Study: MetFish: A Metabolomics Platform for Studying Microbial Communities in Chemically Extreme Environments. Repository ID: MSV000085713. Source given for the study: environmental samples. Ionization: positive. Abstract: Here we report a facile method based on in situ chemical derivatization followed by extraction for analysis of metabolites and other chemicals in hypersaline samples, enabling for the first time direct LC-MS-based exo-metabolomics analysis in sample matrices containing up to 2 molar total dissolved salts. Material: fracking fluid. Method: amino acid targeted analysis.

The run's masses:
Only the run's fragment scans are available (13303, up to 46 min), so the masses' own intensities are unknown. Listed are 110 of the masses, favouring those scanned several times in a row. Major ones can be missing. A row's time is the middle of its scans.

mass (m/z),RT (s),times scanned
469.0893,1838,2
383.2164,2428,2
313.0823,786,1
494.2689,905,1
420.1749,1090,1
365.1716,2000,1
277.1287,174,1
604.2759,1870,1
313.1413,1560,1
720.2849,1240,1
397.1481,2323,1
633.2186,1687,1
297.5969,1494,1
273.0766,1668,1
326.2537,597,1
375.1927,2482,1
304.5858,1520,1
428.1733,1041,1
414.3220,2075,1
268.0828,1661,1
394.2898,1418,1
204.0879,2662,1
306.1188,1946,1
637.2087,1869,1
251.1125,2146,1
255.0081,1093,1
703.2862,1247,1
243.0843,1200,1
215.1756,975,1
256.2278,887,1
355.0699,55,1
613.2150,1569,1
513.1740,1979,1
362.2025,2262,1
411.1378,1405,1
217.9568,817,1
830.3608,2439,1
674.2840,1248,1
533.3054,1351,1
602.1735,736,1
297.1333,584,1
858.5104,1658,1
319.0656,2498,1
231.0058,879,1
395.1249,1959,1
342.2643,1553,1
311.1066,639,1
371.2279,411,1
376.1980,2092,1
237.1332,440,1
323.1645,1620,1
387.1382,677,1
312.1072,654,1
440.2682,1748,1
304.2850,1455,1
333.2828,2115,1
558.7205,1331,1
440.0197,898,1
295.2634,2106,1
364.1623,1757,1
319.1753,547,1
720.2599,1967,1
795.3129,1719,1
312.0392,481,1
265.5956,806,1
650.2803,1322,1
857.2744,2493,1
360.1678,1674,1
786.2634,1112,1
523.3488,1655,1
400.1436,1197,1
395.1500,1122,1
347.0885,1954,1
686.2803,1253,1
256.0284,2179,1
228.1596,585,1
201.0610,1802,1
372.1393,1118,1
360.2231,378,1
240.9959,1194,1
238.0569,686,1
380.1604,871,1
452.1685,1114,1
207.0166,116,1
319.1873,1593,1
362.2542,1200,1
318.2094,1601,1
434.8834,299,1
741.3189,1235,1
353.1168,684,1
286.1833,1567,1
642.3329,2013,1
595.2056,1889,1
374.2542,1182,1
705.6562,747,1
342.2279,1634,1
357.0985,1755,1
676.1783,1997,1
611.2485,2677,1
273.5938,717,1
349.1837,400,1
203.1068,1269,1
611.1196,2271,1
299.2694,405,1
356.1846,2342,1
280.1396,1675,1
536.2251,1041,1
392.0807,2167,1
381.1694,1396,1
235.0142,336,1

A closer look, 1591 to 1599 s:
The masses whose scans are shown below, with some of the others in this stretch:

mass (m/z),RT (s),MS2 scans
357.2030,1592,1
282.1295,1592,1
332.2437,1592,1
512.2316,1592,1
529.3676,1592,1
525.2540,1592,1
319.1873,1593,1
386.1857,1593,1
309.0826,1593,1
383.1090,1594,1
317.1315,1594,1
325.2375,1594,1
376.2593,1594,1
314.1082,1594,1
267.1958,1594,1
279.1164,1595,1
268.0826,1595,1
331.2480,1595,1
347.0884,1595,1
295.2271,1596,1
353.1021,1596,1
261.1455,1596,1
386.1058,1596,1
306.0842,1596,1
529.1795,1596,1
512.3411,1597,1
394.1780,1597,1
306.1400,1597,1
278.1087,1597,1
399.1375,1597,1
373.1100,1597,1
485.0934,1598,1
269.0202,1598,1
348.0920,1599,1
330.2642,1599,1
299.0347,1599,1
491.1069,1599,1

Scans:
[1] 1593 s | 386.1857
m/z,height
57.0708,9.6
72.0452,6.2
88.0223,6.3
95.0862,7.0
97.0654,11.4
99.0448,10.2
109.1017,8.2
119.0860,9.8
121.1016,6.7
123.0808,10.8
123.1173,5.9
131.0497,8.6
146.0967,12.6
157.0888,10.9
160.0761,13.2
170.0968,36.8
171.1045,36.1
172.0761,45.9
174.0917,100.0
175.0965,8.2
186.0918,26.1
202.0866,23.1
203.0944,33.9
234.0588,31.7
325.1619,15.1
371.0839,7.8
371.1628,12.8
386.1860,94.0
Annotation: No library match. No confident formula. By mass alone: 146.0967 C10H12N+, 123.0808 C8H11O+, 119.0860 C9H11+, 99.0448 C5H7O2+, 97.0654 C6H9O+.

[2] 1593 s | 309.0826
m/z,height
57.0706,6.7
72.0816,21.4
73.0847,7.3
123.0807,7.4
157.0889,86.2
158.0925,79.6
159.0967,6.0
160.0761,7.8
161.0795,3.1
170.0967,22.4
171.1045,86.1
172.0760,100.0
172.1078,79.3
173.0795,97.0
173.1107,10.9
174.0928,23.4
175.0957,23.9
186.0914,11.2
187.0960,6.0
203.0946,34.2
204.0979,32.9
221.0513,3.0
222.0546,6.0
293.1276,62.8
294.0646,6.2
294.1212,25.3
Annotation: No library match. No confident formula. By mass alone: 72.0816 C4H10N+, 57.0706 C4H9+.

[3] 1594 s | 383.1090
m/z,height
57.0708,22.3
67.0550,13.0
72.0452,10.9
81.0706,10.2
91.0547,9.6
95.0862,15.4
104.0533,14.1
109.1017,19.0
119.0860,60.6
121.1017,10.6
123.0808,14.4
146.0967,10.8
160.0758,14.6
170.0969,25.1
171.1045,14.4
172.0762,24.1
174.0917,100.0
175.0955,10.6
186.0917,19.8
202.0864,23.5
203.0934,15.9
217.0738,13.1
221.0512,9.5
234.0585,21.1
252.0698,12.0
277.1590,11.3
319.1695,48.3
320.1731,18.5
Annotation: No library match. No confident formula. By mass alone: 119.0860 C9H11+, 109.1017 C8H13+, 95.0862 C7H11+, 67.0550 C5H7+, 57.0708 C4H9+.

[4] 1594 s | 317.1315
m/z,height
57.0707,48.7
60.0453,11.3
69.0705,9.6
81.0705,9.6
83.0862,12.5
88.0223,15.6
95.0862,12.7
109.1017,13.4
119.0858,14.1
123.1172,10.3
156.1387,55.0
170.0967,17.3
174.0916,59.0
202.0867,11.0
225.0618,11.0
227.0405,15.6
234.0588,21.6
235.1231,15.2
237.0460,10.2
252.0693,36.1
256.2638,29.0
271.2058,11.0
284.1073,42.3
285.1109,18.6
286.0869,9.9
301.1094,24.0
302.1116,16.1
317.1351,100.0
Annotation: Ion formula probably C17H21N2O2S+. Another ion of the same compound would help confirm this.

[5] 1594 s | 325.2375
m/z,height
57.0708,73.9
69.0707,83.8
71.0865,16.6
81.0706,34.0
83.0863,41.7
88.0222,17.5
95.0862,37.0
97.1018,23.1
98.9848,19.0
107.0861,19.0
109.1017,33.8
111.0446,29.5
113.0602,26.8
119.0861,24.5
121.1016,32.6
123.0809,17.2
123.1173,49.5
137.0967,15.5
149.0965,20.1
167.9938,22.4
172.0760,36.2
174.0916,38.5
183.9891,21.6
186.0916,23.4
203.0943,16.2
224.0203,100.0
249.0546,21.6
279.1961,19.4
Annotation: Ion formula probably C19H33O4+.

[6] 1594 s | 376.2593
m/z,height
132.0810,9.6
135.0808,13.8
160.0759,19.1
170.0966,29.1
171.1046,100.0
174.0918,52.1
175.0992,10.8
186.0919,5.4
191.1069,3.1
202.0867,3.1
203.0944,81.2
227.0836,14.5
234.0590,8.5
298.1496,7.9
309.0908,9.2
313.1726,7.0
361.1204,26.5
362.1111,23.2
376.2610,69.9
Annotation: [M+H]+ of C21H33N3O3, probably CC(C)(C)C(=O)Nc1cc(NC(=O)C(C)(C)C)cc(NC(=O)C(C)(C)C)c1. This scan alone may not settle the call.
Possible structures for C21H33N3O3 [M+H]+ (probability): CC(C)(C)C(=O)Nc1cc(NC(=O)C(C)(C)C)cc(NC(=O)C(C)(C)C)c1, p=0.71; not listed, p=0.29

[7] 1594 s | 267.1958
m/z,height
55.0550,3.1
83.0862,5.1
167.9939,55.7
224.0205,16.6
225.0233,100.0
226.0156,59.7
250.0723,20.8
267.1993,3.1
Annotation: Ion formula probably C16H27O3+. Another ion of the same compound would help confirm this. Some main peaks are unassigned, so the spectrum may be mixed.

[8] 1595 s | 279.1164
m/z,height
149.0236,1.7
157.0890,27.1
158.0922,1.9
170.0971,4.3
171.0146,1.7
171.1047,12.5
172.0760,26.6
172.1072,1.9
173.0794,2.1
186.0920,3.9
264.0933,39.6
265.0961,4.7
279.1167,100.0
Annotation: Tentatively 5-(dimethylamino)-N,N-dimethylnaphthalene-1-sulfonamide, CN(C)c1cccc2c(S(=O)(=O)N(C)C)cccc12 or a related isomer (C14H18N2O2S, [M+H]+). Likely class: Naphthalenes.
Possible structures for C14H18N2O2S [M+H]+ (probability): 5-(dimethylamino)-N,N-dimethylnaphthalene-1-sulfonamide, CN(C)c1cccc2c(S(=O)(=O)N(C)C)cccc12, p=0.18; 5-(dimethylamino)-N-ethylnaphthalene-1-sulfonamide, CCNS(=O)(=O)c1cccc2c(N(C)C)cccc12, p=0.18; not listed, p=0.64

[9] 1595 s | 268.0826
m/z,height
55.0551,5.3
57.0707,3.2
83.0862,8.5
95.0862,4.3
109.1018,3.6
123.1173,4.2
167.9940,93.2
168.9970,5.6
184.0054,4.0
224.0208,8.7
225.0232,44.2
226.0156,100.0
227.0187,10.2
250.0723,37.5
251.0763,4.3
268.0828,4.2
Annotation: Likely formula C13H17NOS2 ([M+H]+, ion C13H18NOS2+). Some main peaks are unassigned, so the spectrum may be mixed.

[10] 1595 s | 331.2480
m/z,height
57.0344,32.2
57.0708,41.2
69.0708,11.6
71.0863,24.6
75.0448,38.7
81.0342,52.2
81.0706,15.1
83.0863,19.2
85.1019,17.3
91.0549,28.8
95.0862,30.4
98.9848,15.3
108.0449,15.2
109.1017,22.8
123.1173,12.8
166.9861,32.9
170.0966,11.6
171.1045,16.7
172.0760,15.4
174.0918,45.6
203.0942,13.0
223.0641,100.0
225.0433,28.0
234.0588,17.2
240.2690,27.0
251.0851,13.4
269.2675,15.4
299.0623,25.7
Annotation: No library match. No confident formula. By mass alone: 95.0862 C7H11+, 81.0342 C5H5O+, 75.0448 C3H7O2+, 57.0708 C4H9+, 57.0344 C3H5O+.

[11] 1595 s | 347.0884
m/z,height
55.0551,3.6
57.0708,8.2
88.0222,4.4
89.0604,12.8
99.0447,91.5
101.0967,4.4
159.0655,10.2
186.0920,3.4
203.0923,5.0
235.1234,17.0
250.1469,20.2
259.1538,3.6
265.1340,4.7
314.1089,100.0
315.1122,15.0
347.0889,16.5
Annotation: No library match. Tentative formulas, best first: C17H19N2O2S2+, score 0.71. The first would be C17H18N2O2S2 as [M+H]+. By mass alone: 99.0447 C5H7O2+, 89.0604 C4H9O2+, 57.0708 C4H9+.

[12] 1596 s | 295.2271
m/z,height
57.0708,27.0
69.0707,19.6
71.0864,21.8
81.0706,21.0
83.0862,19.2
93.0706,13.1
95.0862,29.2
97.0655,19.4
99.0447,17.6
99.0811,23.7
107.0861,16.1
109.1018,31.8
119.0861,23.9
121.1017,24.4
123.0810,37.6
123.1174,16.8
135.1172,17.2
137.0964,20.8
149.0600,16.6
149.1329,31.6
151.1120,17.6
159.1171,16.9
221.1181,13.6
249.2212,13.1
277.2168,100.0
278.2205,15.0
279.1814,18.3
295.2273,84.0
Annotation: Composition C18H31O3+; not identified further.

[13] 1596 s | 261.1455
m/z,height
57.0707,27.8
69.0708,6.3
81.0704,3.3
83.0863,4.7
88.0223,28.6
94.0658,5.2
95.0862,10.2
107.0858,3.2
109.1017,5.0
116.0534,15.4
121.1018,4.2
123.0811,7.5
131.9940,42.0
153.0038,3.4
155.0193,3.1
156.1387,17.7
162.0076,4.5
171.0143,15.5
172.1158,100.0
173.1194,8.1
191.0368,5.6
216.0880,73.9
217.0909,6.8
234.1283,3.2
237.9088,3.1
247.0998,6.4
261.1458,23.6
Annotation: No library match. Tentative formulas, best first: C12H25N2S2+, score 0.57. The first would be C12H24N2S2 as [M+H]+. Neutral losses: C2H7N to 216.0880. By mass alone: 95.0862 C7H11+, 94.0658 C6H8N+, 69.0708 C5H9+, 57.0707 C4H9+.

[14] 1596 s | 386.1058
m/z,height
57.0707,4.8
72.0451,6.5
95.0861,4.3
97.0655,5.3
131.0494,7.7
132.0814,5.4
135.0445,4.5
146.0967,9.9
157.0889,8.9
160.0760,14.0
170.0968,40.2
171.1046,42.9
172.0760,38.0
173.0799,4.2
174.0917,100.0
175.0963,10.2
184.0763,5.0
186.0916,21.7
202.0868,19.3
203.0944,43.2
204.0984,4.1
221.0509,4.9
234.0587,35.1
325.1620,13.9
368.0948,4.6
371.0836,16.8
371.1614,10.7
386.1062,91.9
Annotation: Likely formula C20H19NO5S ([M+H]+, ion C20H20NO5S+). Likely class: Naphthalenes.

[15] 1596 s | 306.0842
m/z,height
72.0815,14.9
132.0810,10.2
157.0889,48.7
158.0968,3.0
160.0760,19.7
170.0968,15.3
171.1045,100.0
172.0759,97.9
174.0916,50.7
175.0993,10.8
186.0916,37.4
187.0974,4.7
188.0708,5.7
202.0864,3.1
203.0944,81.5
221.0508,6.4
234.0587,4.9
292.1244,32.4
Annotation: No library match. No confident formula. By mass alone: 132.0810 C9H10N+, 72.0815 C4H10N+.

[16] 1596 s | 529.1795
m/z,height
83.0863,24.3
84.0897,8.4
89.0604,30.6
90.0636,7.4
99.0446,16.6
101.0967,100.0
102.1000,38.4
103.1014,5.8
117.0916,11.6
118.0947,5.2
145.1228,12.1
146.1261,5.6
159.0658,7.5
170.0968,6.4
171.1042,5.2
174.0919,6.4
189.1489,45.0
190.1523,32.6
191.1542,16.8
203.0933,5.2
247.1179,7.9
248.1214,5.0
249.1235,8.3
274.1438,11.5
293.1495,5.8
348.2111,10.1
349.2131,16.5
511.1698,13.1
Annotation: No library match. No confident formula. Neutral losses: H2O to 511.1698. By mass alone: 145.1228 C8H17O2+, 101.0967 C6H13O+, 99.0446 C5H7O2+, 89.0604 C4H9O2+, 83.0863 C6H11+.

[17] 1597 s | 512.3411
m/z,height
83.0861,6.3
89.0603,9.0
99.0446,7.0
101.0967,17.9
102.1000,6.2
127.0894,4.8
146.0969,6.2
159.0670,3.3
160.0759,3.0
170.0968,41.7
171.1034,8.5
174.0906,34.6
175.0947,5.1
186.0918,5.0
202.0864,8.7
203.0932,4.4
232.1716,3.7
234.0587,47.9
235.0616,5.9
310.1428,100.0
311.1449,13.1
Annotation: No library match. No confident formula. By mass alone: 146.0969 C10H12N+, 101.0967 C6H13O+, 99.0446 C5H7O2+, 89.0603 C4H9O2+, 83.0861 C6H11+.

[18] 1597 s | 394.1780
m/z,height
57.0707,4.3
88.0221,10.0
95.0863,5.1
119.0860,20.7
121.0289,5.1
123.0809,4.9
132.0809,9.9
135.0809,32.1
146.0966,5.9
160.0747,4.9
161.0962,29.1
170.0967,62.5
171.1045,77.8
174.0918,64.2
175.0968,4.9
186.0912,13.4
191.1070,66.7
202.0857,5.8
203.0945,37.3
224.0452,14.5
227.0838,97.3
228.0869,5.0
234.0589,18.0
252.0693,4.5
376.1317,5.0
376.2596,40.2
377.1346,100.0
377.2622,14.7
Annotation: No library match. No confident formula. By mass alone: 146.0966 C10H12N+, 135.0809 C9H11O+, 132.0809 C9H10N+, 119.0860 C9H11+, 95.0863 C7H11+.

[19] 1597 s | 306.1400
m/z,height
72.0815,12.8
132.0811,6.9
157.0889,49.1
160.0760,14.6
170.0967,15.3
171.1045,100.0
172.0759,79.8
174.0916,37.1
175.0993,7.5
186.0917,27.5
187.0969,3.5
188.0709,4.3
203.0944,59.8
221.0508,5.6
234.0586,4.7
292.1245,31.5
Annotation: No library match. No confident formula. By mass alone: 72.0815 C4H10N+.

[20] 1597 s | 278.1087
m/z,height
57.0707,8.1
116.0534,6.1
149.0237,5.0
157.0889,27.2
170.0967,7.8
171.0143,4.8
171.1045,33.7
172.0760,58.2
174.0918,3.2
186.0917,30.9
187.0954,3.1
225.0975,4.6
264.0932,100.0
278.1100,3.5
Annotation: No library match. No confident formula. By mass alone: 57.0707 C4H9+.

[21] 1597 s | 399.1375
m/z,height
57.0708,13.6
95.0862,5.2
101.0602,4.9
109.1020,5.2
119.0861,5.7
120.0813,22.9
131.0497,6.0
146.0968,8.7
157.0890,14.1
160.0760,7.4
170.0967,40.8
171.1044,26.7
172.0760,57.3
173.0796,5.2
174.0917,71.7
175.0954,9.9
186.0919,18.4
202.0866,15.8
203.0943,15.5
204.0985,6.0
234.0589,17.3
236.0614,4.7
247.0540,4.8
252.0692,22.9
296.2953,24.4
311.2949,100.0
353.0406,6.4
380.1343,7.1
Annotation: Composition C21H23N2O4S+; not identified further.

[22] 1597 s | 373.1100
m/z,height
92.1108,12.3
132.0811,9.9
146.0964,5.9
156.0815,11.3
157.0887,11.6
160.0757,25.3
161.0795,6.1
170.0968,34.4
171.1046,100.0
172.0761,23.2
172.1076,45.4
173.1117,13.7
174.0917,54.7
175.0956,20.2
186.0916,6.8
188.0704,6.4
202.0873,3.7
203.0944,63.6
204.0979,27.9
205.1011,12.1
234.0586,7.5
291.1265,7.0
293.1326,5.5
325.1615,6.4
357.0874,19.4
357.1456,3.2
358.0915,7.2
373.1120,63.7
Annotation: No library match. No confident formula. By mass alone: 156.0815 C11H10N+, 132.0811 C9H10N+.

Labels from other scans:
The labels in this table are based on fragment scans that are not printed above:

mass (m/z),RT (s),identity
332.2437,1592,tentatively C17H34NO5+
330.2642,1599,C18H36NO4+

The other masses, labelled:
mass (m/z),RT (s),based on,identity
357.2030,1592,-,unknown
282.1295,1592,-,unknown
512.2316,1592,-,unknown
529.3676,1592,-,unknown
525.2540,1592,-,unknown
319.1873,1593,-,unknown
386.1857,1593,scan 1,unknown
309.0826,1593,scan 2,unknown
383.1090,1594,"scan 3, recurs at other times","unknown (perhaps background, or a peak's tail)"
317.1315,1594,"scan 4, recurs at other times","tentatively C17H21N2O2S+ (perhaps background, or a peak's tail)"
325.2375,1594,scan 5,tentatively C19H33O4+
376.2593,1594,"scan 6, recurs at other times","likely CC(C)(C)C(=O)Nc1cc(NC(=O)C(C)(C)C)cc(NC(=O)C(C)(C)C)c1, C21H33N3O3 [M+H]+, usually a lab contaminant (perhaps background, or a peak's tail)"
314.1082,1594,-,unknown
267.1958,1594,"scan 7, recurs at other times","tentatively C16H27O3+ (the spectrum may be mixed) (perhaps background, or a peak's tail)"
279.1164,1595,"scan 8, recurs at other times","tentatively 5-(dimethylamino)-N,N-dimethylnaphthalene-1-sulfonamide or an isomer, C14H18N2O2S [M+H]+ (perhaps background, or a peak's tail)"
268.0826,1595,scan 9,probably C13H17NOS2 [M+H]+ (the spectrum may be mixed)
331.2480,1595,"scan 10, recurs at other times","unknown (perhaps background, or a peak's tail)"
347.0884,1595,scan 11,unknown
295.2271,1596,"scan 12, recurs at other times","C18H31O3+ (perhaps background, or a peak's tail)"
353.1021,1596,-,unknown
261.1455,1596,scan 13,unknown
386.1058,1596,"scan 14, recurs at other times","probably C20H19NO5S [M+H]+ (perhaps background, or a peak's tail)"
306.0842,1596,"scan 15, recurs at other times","unknown (perhaps background, or a peak's tail)"
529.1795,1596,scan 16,unknown
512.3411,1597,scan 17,unknown
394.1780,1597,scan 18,unknown
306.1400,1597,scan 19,unknown
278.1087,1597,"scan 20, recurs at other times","unknown (perhaps background, or a peak's tail)"
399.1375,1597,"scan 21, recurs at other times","C21H23N2O4S+ (perhaps background, or a peak's tail)"
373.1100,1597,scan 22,unknown
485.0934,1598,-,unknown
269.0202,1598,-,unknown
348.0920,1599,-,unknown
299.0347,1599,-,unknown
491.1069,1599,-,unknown